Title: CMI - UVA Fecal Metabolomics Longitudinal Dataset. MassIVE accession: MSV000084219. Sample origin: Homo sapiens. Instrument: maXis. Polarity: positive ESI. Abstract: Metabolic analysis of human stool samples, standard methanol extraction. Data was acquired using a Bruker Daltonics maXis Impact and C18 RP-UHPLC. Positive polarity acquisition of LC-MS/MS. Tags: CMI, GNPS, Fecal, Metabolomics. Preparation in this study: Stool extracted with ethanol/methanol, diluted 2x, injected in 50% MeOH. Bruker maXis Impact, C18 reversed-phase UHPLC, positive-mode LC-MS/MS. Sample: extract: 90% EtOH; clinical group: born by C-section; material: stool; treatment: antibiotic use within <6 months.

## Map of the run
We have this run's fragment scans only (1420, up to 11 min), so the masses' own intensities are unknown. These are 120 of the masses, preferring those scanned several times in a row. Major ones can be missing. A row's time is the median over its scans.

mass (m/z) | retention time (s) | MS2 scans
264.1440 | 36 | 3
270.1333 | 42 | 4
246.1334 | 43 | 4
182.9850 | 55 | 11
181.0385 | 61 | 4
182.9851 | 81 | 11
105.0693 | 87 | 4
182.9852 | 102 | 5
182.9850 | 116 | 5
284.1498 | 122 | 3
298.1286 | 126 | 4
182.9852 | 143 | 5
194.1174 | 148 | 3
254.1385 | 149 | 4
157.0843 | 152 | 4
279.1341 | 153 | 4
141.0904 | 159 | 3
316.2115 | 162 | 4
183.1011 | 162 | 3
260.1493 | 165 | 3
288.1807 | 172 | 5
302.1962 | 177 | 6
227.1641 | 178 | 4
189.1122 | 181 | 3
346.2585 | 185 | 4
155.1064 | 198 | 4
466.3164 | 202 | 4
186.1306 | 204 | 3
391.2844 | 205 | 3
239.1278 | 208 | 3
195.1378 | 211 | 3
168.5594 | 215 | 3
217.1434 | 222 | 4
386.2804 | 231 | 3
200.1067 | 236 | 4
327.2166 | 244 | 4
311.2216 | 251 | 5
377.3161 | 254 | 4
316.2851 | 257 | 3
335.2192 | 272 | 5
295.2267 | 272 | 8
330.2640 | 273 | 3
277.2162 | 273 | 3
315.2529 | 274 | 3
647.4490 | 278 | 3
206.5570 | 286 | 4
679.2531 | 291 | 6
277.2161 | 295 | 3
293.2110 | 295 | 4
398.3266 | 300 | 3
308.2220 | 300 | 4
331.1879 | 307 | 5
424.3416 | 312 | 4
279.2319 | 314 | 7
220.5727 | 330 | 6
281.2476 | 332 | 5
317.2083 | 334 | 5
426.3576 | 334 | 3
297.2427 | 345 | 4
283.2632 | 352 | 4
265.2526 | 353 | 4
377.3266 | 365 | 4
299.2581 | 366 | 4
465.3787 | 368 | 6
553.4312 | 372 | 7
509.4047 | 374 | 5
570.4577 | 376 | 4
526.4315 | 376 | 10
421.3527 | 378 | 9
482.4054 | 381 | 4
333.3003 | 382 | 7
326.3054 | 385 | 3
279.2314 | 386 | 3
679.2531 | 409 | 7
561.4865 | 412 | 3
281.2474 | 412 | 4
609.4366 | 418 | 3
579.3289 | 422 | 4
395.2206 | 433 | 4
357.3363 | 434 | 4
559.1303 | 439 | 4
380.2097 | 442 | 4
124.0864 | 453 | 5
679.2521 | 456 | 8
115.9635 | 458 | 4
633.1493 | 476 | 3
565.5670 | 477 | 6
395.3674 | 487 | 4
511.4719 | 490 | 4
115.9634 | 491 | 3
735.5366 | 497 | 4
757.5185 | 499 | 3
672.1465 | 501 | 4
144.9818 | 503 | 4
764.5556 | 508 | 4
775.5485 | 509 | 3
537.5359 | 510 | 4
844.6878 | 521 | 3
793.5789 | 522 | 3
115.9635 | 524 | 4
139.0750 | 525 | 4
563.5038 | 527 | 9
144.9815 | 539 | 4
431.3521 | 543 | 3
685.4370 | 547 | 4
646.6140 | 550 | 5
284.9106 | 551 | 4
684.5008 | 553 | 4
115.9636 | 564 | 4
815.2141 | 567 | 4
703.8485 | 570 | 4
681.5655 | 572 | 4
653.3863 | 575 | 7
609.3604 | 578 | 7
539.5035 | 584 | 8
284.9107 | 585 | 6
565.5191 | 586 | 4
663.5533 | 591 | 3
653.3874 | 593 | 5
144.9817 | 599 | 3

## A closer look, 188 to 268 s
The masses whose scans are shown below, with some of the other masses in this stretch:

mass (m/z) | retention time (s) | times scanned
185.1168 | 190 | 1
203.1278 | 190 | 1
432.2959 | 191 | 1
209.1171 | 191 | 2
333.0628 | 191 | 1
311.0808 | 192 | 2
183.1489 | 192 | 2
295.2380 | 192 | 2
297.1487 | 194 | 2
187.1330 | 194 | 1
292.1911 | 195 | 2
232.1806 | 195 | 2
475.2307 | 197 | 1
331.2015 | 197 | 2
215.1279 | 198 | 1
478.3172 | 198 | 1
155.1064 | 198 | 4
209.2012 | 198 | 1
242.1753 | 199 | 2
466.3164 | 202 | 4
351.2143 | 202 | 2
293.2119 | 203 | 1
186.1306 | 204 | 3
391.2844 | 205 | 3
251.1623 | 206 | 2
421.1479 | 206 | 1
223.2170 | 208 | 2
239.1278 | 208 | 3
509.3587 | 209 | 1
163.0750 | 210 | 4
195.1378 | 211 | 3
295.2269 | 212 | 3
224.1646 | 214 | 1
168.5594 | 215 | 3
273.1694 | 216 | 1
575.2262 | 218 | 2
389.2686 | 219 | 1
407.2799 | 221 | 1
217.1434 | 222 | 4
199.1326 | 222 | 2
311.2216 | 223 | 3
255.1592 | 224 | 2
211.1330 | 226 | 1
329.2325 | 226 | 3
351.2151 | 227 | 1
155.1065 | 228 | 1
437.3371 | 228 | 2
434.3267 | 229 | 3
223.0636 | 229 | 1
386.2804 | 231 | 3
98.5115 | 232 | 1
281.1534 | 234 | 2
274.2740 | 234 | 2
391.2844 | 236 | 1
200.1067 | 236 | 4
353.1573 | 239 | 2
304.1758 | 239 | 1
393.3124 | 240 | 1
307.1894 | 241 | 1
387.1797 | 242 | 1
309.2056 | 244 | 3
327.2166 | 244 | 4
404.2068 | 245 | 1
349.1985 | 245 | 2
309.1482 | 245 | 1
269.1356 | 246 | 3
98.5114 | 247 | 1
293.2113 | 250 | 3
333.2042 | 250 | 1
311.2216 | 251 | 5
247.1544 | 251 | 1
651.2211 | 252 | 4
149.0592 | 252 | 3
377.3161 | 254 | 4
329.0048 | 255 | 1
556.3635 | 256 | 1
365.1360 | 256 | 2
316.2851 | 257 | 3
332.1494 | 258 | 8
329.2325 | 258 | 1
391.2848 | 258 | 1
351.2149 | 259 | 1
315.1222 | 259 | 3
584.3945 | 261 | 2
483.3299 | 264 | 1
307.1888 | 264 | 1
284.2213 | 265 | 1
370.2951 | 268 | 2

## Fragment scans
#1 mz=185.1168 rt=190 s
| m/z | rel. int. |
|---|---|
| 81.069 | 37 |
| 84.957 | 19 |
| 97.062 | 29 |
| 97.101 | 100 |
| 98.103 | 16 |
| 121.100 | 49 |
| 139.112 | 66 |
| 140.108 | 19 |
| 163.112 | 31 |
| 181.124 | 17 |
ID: Mass differences fit CH2O2 + H2O to 121.100. The ion is C10H17O3+.

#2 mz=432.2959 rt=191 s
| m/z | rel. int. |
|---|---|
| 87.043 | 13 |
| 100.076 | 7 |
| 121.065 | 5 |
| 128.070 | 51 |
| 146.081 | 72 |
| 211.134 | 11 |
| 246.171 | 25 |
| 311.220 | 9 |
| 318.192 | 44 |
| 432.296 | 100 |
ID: Tentative composition C22H42NO7+. Confidence 0.76.

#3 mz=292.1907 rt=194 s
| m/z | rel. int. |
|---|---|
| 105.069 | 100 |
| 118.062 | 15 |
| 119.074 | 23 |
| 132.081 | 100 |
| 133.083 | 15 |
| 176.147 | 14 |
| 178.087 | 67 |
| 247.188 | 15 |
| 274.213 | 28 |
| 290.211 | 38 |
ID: Ion C17H26NO3+, likely [M+H]+ of C17H25NO3; structure open.

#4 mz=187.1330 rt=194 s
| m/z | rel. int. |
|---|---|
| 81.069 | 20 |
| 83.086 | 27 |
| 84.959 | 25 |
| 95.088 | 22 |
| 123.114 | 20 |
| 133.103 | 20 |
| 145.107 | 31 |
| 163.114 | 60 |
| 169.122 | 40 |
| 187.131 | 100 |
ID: Mass differences fit H2O to 169.122. The ion is C10H19O3+. Much of the strong signal is not assigned to this ion.

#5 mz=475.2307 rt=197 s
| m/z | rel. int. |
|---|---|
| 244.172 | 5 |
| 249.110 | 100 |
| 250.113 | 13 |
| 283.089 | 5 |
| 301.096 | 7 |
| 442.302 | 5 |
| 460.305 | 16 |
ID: Tentative composition C24H36NaO8+. Confidence 0.83.

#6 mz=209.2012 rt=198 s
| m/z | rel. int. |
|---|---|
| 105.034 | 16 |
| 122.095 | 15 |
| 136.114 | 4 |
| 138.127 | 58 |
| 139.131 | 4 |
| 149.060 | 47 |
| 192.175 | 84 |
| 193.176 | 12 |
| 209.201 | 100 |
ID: The ion is C13H25N2+. Confidence 0.94.

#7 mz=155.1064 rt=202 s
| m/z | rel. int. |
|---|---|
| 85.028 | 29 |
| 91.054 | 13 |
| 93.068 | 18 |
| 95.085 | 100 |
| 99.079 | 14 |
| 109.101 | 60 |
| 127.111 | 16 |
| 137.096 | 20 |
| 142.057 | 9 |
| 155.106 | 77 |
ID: The ion is C9H15O2+. Confidence 1.00.

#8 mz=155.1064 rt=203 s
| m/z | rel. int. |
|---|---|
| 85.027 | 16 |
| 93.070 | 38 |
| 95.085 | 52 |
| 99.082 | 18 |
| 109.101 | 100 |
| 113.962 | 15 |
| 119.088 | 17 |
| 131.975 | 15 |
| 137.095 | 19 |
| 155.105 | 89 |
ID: The ion is C9H15O2+. Confidence 1.00.
Structure candidates for C9H14O2 [M+H]+, most likely first: Octahydrocoumarin, trans-(-)-, O=C1CCC2CCCCC2O1, p=0.10 | (2-Hydroxymethyl-cyclohexyl)-acetic acid lactone, O=C1CC2CCCCC2CO1, p=0.05 | 3a-methyl-3,4,5,6,7,7a-hexahydro-1-benzofuran-2-one, CC12CCCCC1OC(=O)C2, p=0.03 | something else, p=0.82

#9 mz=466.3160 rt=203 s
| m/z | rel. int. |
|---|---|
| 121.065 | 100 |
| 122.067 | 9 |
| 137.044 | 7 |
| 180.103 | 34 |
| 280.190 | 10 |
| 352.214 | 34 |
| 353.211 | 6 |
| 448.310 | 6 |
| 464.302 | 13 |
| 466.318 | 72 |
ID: Tentative composition C26H44NO6+. Confidence 0.51.

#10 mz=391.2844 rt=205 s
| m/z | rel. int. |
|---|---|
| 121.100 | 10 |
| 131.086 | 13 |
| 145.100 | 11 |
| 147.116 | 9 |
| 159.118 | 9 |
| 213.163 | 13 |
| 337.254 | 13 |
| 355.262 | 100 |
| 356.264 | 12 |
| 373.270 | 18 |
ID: The ion is C24H39O4+. Confidence 1.00. Likely class: Steroids and steroid derivatives.

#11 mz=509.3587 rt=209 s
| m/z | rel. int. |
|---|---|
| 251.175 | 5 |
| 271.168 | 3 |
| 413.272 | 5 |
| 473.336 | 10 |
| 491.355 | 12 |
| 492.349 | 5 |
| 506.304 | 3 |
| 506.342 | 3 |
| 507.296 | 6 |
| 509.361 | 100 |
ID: Mass differences fit 2 H2O to 473.336. No confident formula. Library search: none.

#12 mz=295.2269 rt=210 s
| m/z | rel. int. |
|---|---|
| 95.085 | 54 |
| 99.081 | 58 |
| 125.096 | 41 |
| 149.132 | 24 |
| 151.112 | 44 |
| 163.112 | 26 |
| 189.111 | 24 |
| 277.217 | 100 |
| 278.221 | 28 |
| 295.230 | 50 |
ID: C18H30O3, [M+H]+: FA 18:3;O or an isomer (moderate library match). The places of the oxygens and of any double bond are not determined.

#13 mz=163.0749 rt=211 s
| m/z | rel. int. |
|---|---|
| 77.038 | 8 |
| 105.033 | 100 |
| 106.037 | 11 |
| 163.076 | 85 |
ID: The ion is C10H11O2+. Confidence 1.00.
Structure candidates, most likely first: Allyl benzoate, C=CCOC(=O)c1ccccc1 as [M+H]+, p=0.38 | Benzoylacetone, CC(=O)CC(=O)c1ccccc1 as [M+H]+, p=0.11 | 3-hydroxypropyl benzoate, O=C(OCCCO)c1ccccc1 as [M+H-H2O]+, p=0.06 | something else, p=0.45

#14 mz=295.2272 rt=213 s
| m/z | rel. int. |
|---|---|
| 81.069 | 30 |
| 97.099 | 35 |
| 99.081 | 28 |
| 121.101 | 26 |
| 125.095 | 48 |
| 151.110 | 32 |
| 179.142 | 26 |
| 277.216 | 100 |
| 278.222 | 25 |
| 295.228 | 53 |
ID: The ion is C18H31O3+. Confidence 1.00.

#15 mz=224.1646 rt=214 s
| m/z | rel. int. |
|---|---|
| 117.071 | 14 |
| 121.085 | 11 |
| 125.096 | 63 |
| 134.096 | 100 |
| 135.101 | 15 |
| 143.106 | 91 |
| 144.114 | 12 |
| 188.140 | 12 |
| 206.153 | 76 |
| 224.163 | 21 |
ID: Ion C13H22NO2+, likely [M+H]+ of C13H21NO2; structure open. Confidence 0.94.

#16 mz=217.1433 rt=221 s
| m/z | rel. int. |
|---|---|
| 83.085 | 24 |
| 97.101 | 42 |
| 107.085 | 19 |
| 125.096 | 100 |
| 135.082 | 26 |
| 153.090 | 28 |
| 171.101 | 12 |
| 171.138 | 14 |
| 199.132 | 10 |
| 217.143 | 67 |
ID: The ion is C11H21O4+. Confidence 1.00.

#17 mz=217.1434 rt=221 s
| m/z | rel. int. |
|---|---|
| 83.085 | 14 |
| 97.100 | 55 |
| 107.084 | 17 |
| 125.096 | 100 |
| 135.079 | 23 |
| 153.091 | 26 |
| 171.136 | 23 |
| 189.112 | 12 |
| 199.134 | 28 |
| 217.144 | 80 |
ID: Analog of Azelaic acid (O=C(O)CCCCCCCC(=O)O); mass difference +28.0313, +C2H4. So [M+H]+ of C11H20O4. The scaffold is a hypothesis.

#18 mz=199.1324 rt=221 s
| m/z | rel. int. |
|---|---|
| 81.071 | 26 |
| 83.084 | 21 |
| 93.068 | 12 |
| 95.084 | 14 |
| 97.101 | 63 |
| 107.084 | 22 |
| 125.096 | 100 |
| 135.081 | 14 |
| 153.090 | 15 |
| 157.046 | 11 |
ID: Appears at about the same time as scan 17, and the two masses fit one molecule, C11H20O4, as [M+H]+ there and [M+H-H2O]+ here. That would make the ion C11H19O3+.

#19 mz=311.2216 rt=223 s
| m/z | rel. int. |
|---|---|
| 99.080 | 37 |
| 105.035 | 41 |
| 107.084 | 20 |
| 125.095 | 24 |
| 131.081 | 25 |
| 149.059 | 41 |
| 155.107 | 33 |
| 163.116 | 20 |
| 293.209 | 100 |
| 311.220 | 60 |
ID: The ion is C18H31O4+. Confidence 0.99.

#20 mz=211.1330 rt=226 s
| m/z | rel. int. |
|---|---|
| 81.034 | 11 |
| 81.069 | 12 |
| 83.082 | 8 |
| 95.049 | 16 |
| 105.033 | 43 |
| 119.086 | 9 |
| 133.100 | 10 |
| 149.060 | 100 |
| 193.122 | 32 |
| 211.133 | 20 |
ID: The ion is C12H19O3+. Confidence 1.00.

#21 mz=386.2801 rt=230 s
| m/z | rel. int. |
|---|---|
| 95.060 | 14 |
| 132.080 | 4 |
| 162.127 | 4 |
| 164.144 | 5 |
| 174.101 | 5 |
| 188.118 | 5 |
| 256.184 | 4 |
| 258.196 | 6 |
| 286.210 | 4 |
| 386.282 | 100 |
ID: Low-mass fragments fit 162.127 C11H16N+, 132.080 C9H10N+, 95.060 C5H7N2+. No confident formula. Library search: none.

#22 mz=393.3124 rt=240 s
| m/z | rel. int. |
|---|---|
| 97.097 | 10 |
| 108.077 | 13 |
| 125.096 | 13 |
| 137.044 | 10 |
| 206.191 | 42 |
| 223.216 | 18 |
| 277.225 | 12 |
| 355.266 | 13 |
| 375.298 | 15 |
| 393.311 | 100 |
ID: Low-mass fragments fit 125.096 C8H13O+. Tentative formulas, best first: C23H41N2O3+, score 0.55. If right, neutral C23H40N2O3, [M+H]+. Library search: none.

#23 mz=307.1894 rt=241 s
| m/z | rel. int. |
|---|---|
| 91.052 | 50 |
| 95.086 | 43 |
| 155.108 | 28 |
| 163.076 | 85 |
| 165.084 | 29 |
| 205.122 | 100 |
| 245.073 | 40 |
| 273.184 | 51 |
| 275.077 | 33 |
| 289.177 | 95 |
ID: Mass differences fit H2O to 289.177. Tentative composition C18H27O4+. The call may need more than this one scan.

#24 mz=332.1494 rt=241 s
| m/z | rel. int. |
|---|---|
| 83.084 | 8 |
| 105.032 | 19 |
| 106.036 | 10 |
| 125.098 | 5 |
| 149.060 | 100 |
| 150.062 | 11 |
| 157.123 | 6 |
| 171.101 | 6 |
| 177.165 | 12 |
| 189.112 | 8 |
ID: The ion is C18H22NO5+. Confidence 0.98.

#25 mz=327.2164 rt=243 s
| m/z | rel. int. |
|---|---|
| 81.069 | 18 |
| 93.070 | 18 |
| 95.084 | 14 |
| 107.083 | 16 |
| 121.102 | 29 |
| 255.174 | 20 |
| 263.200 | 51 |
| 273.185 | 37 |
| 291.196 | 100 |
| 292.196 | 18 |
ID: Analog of Dehydrocholic acid (CC(CCC(=O)O)C1CCC2C3C(=O)CC4CC(=O)CCC4(C)C3CC(=O)C12C); mass difference -76.0313, -C6H4. That gives C18H30O5 ([M+H]+). The scaffold is a hypothesis.

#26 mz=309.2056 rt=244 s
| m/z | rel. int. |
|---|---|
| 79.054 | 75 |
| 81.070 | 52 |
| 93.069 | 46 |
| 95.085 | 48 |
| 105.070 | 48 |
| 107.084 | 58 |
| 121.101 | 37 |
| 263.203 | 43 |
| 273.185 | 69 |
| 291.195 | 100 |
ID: Comes out with scan 25, and the two masses fit one molecule, C18H30O5, as [M+H]+ there and [M+H-H2O]+ here. That would make the ion C18H29O4+.

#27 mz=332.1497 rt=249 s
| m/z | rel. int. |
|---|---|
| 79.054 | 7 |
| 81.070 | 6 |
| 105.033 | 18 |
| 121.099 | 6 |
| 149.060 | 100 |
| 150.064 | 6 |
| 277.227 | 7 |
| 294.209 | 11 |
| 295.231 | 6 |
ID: The ion is C18H22NO5+. Confidence 0.98.

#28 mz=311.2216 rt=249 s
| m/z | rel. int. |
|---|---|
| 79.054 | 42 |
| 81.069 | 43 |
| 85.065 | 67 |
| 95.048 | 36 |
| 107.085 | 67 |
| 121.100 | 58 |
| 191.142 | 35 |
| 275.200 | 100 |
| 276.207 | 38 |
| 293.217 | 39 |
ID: The ion is C18H31O4+. Confidence 0.98.

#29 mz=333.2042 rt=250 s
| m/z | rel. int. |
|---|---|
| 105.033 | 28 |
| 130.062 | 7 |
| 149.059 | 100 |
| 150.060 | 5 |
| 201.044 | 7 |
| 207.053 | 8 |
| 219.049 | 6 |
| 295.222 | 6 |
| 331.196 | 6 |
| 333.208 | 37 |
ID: Tentative composition C18H30NaO4+. Confidence 0.59.

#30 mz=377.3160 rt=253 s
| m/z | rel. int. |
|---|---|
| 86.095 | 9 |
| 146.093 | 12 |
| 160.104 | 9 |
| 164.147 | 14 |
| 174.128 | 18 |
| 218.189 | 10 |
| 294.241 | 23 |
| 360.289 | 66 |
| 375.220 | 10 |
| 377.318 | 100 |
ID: Mass differences fit NH3 to 360.289. Tentative composition C23H41N2O2+. Confidence 0.55.

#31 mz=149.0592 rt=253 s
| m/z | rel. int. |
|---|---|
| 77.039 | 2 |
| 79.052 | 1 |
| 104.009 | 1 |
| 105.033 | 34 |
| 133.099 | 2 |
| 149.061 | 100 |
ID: The ion is C9H9O2+. Confidence 1.00.
Structure candidates, most likely first: Cinnamic acid, O=C(O)C=Cc1ccccc1 as [M+H]+, p=0.06 | Vinyl benzoate, C=COC(=O)c1ccccc1 as [M+H]+, p=0.06 | 2-Hydroxyethyl benzoate, O=C(OCCO)c1ccccc1 as [M+H-H2O]+, p=0.05 | 2-phenyl-1,3-dioxolan-2-ol, OC1(c2ccccc2)OCCO1 as [M+H-H2O]+, p=0.03 | something else, p=0.80

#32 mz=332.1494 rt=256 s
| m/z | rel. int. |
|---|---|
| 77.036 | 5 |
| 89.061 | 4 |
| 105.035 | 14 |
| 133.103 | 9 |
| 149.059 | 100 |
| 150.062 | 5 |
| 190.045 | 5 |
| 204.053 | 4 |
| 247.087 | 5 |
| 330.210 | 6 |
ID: The ion is C18H22NO5+. Confidence 0.96.

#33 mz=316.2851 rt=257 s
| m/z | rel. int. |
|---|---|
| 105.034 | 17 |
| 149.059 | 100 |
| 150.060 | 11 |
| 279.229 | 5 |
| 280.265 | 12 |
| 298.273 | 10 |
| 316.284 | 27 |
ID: Tentative composition C18H38NO3+.

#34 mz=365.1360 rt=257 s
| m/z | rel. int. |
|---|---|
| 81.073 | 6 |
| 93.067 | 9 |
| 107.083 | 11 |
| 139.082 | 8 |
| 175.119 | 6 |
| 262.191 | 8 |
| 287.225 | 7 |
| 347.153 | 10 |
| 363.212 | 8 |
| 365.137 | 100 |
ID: Tentative composition C20H22NaO5+. A better scan would help confirm this.

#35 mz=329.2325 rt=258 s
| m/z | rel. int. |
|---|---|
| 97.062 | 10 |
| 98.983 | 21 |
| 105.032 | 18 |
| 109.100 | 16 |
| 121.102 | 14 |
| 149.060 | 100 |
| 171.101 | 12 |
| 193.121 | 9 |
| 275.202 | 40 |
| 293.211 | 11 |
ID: The ion is C18H33O5+. Confidence 0.90.

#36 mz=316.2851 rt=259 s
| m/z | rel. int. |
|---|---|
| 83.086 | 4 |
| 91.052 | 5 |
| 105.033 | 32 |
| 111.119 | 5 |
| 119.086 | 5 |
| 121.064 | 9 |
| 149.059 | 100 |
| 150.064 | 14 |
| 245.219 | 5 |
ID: Tentative composition C18H38NO3+.

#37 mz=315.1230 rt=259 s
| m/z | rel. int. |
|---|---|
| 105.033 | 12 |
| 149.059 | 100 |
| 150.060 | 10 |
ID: Tentatively Diethylene glycol dibenzoate, O=C(OCCOCCOC(=O)c1ccccc1)c1ccccc1 or a related isomer (C18H18O5, [M+H]+). A better scan would help confirm this. Confidence 0.68.
Structure candidates for C18H18O5 [M+H]+, most likely first: Diethylene glycol dibenzoate, O=C(OCCOCCOC(=O)c1ccccc1)c1ccccc1, p=0.46 | something else, p=0.54

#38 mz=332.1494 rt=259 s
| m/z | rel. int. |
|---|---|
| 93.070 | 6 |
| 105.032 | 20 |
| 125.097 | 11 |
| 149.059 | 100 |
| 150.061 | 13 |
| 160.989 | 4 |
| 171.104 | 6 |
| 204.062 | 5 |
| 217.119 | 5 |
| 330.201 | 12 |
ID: The ion is C18H22NO5+. Confidence 0.97.

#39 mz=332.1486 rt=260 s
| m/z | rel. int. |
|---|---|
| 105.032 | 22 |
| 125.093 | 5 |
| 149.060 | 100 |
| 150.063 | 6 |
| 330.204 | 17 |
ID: The ion is C18H22NO5+. A better scan would help confirm this.

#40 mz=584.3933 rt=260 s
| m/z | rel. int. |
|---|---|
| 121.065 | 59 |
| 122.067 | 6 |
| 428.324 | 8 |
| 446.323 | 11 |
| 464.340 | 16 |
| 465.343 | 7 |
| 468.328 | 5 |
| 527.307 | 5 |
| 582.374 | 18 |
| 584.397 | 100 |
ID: Low-mass fragments fit 121.065 C8H9O+. No confident formula. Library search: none.

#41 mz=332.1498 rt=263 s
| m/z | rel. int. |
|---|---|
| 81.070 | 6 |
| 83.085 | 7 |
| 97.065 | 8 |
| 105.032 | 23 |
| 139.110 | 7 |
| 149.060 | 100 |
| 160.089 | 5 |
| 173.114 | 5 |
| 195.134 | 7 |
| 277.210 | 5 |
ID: The ion is C18H22NO5+. Confidence 0.98.

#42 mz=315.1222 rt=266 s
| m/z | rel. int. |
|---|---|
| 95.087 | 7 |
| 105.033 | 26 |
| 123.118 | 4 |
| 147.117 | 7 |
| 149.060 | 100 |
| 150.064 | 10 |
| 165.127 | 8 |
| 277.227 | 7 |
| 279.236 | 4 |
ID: Likely Diethylene glycol dibenzoate, O=C(OCCOCCOC(=O)c1ccccc1)c1ccccc1 (C18H18O5, [M+H]+). Confidence 0.78.
Structure candidates for C18H18O5 [M+H]+, most likely first: Diethylene glycol dibenzoate, O=C(OCCOCCOC(=O)c1ccccc1)c1ccccc1, p=0.78 | something else, p=0.22

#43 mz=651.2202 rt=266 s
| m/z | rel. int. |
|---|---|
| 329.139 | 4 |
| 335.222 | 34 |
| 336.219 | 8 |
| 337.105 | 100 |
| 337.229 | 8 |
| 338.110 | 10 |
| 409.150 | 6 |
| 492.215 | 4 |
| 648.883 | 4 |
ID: The ion is C36H36NaO10+. Confidence 0.98.

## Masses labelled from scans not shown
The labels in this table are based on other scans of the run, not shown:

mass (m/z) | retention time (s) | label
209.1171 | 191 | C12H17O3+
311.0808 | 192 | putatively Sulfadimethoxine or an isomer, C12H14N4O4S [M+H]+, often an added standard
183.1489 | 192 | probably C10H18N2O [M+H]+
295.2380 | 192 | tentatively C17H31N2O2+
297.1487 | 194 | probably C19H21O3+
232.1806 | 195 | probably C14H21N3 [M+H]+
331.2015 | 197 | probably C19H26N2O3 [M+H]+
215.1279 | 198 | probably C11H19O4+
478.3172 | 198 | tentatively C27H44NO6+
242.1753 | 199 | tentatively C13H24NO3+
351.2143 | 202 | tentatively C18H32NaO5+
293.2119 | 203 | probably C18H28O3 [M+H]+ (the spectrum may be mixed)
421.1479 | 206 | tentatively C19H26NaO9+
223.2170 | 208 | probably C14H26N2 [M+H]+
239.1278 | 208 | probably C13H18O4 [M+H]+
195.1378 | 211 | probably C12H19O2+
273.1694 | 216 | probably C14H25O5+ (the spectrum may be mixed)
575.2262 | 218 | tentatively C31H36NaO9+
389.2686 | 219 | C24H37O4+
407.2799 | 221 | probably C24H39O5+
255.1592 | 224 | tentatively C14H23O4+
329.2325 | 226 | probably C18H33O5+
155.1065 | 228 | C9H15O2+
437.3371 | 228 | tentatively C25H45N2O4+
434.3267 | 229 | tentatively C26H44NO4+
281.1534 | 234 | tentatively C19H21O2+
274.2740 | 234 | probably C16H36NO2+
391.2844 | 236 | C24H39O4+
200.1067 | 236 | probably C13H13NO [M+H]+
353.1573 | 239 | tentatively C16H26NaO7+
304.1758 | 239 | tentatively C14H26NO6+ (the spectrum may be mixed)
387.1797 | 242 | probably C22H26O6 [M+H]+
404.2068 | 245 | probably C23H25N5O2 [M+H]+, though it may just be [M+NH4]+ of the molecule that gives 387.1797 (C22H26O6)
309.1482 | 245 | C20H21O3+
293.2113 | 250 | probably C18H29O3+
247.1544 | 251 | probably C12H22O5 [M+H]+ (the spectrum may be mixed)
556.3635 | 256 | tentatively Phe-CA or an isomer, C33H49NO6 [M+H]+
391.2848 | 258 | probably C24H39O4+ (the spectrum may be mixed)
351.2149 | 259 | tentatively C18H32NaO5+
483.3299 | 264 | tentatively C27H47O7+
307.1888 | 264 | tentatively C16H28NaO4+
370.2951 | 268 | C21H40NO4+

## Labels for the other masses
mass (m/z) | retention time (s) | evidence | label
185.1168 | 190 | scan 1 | probably C10H17O3+
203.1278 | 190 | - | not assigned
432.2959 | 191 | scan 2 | tentatively C22H42NO7+
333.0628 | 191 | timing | probably [M+Na]+ of the molecule that gives 311.0808 (putatively Sulfadimethoxine or an isomer), often an added standard
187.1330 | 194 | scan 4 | probably C10H19O3+ (the spectrum may be mixed)
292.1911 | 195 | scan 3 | probably C17H25NO3 [M+H]+
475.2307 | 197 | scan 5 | tentatively C24H36NaO8+
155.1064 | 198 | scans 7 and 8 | C9H15O2+
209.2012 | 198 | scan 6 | C13H25N2+
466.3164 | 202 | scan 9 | tentatively C26H44NO6+
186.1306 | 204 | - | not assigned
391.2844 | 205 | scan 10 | C24H39O4+
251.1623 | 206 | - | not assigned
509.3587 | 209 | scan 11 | not assigned
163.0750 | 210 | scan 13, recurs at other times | C10H11O2+ (perhaps background, or a peak's tail)
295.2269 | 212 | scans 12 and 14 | tentatively FA 18:3;O or an isomer, C18H30O3 [M+H]+
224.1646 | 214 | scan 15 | probably C13H21NO2 [M+H]+
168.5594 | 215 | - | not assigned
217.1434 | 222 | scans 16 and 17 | probably C11H20O4 [M+H]+
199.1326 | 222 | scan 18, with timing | probably [M+H-H2O]+ of the molecule that gives 217.1434 (C11H20O4)
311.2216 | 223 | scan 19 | C18H31O4+
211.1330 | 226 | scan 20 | C12H19O3+
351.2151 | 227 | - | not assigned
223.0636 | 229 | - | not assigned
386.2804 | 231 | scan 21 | not assigned
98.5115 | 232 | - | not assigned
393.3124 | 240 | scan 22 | not assigned
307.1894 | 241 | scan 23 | tentatively C18H27O4+
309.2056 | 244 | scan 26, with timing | probably [M+H-H2O]+ of the molecule that gives 327.2166 (C18H30O5)
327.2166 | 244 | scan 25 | probably C18H30O5 [M+H]+
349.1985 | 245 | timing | probably [M+Na]+ of the molecule that gives 327.2166 (C18H30O5)
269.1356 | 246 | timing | probably [M+Na]+ of the molecule that gives 247.1544 (C12H22O5)
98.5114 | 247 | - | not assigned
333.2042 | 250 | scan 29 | tentatively C18H30NaO4+
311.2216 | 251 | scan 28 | C18H31O4+
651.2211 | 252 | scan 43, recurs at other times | C36H36NaO10+ (perhaps background, or a peak's tail)
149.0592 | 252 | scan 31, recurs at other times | C9H9O2+ (perhaps background, or a peak's tail)
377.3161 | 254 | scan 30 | tentatively C23H41N2O2+
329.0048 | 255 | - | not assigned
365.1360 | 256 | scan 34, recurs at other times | tentatively C20H22NaO5+ (perhaps background, or a peak's tail)
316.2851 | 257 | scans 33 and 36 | tentatively C18H38NO3+
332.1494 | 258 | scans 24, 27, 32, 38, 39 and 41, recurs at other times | C18H22NO5+ (perhaps background, or a peak's tail)
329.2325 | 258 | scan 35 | C18H33O5+
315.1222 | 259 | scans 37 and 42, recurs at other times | likely Diethylene glycol dibenzoate, C18H18O5 [M+H]+, usually a lab contaminant (perhaps background, or a peak's tail)
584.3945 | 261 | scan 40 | not assigned
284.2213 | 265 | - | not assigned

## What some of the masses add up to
- At 192 s, 2 masses probably come from one molecule, putatively Sulfadimethoxine or an isomer (C12H14N4O4S), often an added standard: 311.0808 [M+H]+ and 333.0628 [M+Na]+.
- At 222 s, 2 masses probably come from one molecule, C11H20O4: 217.1434 [M+H]+ and 199.1326 [M+H-H2O]+.
- At 244 s, 3 masses probably come from one molecule, C18H30O5: 327.2166 [M+H]+, 349.1985 [M+Na]+ and 309.2056 [M+H-H2O]+.
- At 251 s, 2 masses probably come from one molecule, C12H22O5: 247.1544 [M+H]+ and 269.1356 [M+Na]+.